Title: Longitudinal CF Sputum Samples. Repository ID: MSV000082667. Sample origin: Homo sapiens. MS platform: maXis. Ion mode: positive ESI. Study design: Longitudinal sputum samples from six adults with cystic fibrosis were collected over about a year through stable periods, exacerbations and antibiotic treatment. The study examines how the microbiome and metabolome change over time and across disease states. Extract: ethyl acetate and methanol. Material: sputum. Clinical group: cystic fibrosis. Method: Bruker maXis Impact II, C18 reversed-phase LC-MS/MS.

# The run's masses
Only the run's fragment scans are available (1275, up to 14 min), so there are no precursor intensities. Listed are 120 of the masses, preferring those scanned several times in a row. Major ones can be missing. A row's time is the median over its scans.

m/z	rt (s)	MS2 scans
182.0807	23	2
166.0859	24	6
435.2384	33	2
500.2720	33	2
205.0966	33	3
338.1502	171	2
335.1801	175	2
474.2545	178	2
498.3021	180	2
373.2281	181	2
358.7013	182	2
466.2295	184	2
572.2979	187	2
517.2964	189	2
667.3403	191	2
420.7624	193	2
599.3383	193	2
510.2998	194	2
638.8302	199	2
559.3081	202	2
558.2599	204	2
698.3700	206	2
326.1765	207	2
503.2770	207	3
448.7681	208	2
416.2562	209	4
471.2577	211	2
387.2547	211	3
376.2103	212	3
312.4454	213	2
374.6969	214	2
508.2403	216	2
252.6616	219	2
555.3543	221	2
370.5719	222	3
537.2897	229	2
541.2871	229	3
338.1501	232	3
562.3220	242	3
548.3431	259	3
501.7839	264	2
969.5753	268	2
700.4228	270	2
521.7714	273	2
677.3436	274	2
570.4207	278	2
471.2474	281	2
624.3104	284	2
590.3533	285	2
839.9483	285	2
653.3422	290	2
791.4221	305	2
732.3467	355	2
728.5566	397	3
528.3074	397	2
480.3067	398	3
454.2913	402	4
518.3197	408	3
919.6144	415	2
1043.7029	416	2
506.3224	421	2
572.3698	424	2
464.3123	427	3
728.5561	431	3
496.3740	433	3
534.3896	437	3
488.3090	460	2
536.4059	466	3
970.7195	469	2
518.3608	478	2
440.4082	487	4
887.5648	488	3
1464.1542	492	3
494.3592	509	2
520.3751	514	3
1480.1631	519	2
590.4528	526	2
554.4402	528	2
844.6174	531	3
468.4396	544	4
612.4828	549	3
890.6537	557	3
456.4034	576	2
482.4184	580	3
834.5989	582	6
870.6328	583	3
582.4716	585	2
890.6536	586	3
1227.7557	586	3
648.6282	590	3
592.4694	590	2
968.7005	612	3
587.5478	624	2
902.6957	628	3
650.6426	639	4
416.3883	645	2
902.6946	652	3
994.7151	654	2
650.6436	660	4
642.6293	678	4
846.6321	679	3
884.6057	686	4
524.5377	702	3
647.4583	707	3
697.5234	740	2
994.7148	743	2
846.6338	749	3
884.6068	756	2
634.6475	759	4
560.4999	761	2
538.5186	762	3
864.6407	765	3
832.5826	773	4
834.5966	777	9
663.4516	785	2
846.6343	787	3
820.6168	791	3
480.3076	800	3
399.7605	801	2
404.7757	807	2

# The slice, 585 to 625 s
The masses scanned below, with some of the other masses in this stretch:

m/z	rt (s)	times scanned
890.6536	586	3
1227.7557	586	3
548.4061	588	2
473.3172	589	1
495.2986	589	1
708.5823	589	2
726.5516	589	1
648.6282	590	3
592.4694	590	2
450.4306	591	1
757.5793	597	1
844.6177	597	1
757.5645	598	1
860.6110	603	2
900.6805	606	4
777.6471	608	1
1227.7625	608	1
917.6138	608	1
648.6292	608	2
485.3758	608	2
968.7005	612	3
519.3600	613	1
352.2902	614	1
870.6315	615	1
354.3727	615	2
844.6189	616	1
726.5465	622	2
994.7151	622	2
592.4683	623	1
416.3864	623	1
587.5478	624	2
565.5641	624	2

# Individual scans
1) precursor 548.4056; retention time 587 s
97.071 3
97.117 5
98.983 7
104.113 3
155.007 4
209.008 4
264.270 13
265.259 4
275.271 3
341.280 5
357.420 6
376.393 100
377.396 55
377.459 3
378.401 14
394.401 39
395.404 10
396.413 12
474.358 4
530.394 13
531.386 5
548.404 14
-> Best ion formula, uncertain: C29H59NO6P+. This scan alone may not settle the call.

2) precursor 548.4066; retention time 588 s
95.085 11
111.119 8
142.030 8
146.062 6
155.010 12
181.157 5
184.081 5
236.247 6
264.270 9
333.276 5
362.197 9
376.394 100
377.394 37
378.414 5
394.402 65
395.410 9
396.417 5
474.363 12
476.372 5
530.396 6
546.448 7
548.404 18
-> Probably LPE O-24:2, C29H58NO6P, as [M+H]+.
Fragment ions:
  548.404: precursor
  530.396: C29H57NO5P+ (H2O lost)
  394.402: C26H52NO+
  376.394: C26H50N+
  155.010: C3H8O5P+
  95.085: C7H11+

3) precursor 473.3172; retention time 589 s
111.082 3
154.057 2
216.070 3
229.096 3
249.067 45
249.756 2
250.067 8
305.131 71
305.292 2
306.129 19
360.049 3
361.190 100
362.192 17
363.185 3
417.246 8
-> Likely formula C29H45O3P ([M+H]+, ion C29H46O3P+). This scan alone may not settle the call.
Fragment ions:
  361.190: C21H30O3P+
  249.067: C13H14O3P+
Candidates for C29H45O3P [M+H]+, with the chance of each:
  bis(2,4-ditert-butylphenyl) methyl phosphite, COP(Oc1ccc(C(C)(C)C)cc1C(C)(C)C)Oc1ccc(C(C)(C)C)cc1C(C)(C)C (24%)
  CC(C)(C)c1ccc(OP(C)(=O)Oc2ccc(C(C)(C)C)cc2C(C)(C)C)c(C(C)(C)C)c1 (7%)
  Cc1cc(C(C)(C)C)c(OP(O)Oc2ccc(C(C)(C)C)cc2C(C)(C)C)c(C(C)(C)C)c1 (3%)
  none of these (66%)

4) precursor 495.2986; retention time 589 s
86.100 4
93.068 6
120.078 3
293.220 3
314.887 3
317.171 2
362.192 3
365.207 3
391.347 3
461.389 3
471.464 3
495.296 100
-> Elutes with scan 3, and the two masses fit one molecule, C29H45O3P, as [M+H]+ there and [M+Na]+ here. That would make the ion C29H45NaO3P+.

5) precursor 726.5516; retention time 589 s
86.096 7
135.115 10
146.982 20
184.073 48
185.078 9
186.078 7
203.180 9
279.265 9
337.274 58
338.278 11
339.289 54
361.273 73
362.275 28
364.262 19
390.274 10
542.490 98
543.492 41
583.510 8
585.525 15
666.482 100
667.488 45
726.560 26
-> Small ions: 86.096 C5H12N+.

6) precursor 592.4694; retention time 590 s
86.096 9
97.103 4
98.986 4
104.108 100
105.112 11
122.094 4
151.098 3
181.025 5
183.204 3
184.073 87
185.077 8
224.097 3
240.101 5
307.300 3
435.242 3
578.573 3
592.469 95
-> The ion is C32H67NO6P+. This scan alone may not settle the call.

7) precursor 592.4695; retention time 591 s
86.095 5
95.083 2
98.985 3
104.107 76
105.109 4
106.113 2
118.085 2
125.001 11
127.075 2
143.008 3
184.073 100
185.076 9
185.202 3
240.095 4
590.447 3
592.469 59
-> A weak lead: LPC O-24:1, C32H66NO6P, [M+H]+. This scan alone may not settle the call.
Fragment ions:
  592.469: precursor
  104.107: C5H14NO+

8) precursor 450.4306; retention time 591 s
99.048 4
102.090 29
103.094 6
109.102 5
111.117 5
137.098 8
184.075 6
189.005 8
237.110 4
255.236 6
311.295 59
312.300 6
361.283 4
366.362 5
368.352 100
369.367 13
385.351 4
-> Formula candidates: C29H56NO2+, score 0.46.

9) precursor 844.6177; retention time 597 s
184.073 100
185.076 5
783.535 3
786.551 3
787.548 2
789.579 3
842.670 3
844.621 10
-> Best ion formula, uncertain: C48H88NNaO7P+.

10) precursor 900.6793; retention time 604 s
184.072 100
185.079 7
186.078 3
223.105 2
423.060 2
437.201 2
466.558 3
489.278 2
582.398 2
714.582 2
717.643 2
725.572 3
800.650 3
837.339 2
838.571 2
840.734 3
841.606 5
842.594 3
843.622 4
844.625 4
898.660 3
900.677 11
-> Best ion formula, uncertain: C54H95NO7P+. This scan alone may not settle the call.
Fragment ions:
  900.677: precursor
  843.622: C51H88O7P+ (C3H7N lost)
  841.606: C51H86O7P+ (C3H9N lost)

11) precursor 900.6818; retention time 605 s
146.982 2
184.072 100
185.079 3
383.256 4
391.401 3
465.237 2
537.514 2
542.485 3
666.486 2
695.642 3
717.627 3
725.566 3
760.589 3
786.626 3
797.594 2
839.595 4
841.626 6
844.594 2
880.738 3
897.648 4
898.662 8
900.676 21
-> A weak lead: PC O-46:8, C54H94NO7P, [M+H]+. This scan alone may not settle the call.

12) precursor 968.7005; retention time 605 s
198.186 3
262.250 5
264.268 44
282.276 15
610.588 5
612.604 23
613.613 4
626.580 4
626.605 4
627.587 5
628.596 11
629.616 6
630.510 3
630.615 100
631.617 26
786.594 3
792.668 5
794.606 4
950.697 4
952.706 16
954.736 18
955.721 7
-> A weak lead: Hex2Cer 40:1;O2, C52H99NO13, [M+Na]+. Another ion of the same compound would help confirm this.
Fragment ions:
  792.668: C46H91NNaO7+
  628.596: C40H79NNaO2+
  626.605: C39H80NO4+
  264.268: C18H34N+
  262.250: C16H33NNa+

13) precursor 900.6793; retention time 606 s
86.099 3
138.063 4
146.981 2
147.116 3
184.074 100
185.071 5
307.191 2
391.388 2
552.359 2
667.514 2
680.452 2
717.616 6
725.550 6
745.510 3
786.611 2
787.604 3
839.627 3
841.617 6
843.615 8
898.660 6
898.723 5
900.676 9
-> Best ion formula, uncertain: C54H95NO7P+. This scan alone may not settle the call.

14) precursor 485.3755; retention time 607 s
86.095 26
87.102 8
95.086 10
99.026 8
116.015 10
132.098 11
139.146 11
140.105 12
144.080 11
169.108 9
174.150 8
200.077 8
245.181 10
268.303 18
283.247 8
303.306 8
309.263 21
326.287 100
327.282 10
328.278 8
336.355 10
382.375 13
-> Likely formula C27H52N2O3S ([M+H]+, ion C27H53N2O3S+). Likely class: Carboxylic acids and derivatives. This scan alone may not settle the call.
Fragment ions:
  327.282: C19H39N2S+
  326.287: C20H40NS+
  144.080: C10H10N+
  99.026: C5H7S+
  95.086: C7H11+
  86.095: C5H12N+

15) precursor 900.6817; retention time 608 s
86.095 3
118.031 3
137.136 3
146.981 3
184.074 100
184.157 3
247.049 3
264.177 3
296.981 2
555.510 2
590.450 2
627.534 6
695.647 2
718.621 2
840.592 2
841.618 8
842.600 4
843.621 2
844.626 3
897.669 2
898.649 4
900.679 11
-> Likely formula C54H94NO7P ([M+H]+, ion C54H95NO7P+). Likely class: Glycerophospholipids.
Fragment ions:
  900.679: precursor
  627.534: C41H71O4+

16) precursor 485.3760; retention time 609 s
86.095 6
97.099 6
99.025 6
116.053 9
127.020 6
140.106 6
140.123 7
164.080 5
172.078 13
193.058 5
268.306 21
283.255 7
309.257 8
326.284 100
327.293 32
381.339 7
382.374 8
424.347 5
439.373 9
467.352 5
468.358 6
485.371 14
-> The ion is C27H53N2O3S+. This scan alone may not settle the call.

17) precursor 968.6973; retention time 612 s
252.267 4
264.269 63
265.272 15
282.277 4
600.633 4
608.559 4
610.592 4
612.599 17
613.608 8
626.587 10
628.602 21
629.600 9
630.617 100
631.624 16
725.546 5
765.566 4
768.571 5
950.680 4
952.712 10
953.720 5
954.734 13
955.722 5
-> Probably Hex2Cer 40:1;O2, C52H99NO13, as [M+Na]+. Another ion of the same compound would help confirm this.
Fragment ions:
  630.617: C42H80NO2+
  628.602: C42H78NO2+
  626.587: C42H76NO2+
  610.592: C42H76NO+
  264.269: C18H34N+

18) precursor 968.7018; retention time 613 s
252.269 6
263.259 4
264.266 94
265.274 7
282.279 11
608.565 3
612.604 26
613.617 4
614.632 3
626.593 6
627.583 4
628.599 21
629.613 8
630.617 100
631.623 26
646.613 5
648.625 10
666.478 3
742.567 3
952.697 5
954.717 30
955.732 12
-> Probably Hex2Cer 40:1;O2, C52H99NO13, as [M+Na]+. Another ion of the same compound would help confirm this.
Fragment ions:
  646.613: C42H80NO3+
  282.279: C18H36NO+
  264.266: C16H35NNa+
  252.269: C17H34N+

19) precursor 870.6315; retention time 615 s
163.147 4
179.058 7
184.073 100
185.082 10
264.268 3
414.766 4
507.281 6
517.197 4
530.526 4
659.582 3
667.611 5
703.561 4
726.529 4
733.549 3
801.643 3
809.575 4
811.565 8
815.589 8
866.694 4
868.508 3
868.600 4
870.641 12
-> Best ion formula, uncertain: C52H89NO7P+. This scan alone may not settle the call.
Fragment ions:
  870.641: precursor
  811.565: C49H80O7P+ (C3H9N lost)
  667.611: C42H84O3P+

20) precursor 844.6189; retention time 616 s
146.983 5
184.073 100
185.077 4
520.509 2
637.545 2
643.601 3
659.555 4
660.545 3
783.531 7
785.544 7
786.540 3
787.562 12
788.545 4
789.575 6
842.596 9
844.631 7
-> Best ion formula, uncertain: C48H88NNaO7P+.
Fragment ions:
  785.544: C45H79NaO7P+ (C3H9N lost)
  146.983: C4H4O4P+

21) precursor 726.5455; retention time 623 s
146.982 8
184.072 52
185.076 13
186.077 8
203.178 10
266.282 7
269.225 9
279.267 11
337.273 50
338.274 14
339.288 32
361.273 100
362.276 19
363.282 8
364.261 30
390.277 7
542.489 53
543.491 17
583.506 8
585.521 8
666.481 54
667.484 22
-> Best ion formula, uncertain: C41H77NO7P+. Likely class: Glycerophospholipids.
Fragment ions:
  666.481: C38H69NO6P+ (C3H8O lost)
  585.521: C39H69O3+
  583.506: C39H67O3+
  361.273: C23H37O3+
  339.288: C21H39O3+
  337.273: C21H37O3+
  279.267: C19H35O+
  269.225: C20H29+
  203.178: C15H23+

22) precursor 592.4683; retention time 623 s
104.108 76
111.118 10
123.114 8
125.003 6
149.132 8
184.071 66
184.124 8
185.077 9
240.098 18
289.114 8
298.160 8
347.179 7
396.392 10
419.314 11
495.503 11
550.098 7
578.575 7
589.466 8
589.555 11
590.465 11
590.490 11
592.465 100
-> Probably LPC O-24:1, C32H66NO6P, as [M+H]+.

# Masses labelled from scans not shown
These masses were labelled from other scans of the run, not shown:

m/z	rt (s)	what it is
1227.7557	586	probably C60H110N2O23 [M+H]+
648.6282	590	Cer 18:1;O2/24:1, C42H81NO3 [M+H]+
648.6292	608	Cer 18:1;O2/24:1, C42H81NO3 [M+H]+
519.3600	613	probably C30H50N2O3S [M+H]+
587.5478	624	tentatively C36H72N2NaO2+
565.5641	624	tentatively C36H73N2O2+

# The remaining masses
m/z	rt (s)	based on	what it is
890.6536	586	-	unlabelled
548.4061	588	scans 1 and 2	likely LPE O-24:2, C29H58NO6P [M+H]+
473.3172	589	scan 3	probably C29H45O3P [M+H]+
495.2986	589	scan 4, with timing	probably [M+Na]+ of the molecule that gives 473.3172 (C29H45O3P)
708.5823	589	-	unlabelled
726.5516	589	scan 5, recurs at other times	unlabelled (perhaps background, or a peak's tail)
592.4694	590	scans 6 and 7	tentatively LPC O-24:1, C32H66NO6P [M+H]+
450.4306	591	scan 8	unlabelled
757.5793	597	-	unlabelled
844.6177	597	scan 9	tentatively C48H88NNaO7P+
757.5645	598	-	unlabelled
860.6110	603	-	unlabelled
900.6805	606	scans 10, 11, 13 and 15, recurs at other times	tentatively PC O-46:8, C54H94NO7P [M+H]+ (perhaps background, or a peak's tail)
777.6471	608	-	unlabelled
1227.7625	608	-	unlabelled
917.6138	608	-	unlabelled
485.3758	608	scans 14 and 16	probably C27H52N2O3S [M+H]+
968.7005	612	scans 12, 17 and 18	likely Hex2Cer 40:1;O2, C52H99NO13 [M+Na]+
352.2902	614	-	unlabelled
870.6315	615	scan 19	tentatively C52H89NO7P+
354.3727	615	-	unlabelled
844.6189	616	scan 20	tentatively C48H88NNaO7P+
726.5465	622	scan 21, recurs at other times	tentatively C41H77NO7P+ (perhaps background, or a peak's tail)
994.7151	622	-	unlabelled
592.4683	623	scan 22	likely LPC O-24:1, C32H66NO6P [M+H]+
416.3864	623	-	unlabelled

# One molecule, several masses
- At 589 s, 2 masses probably come from one molecule, C29H45O3P: 473.3172 [M+H]+ and 495.2986 [M+Na]+.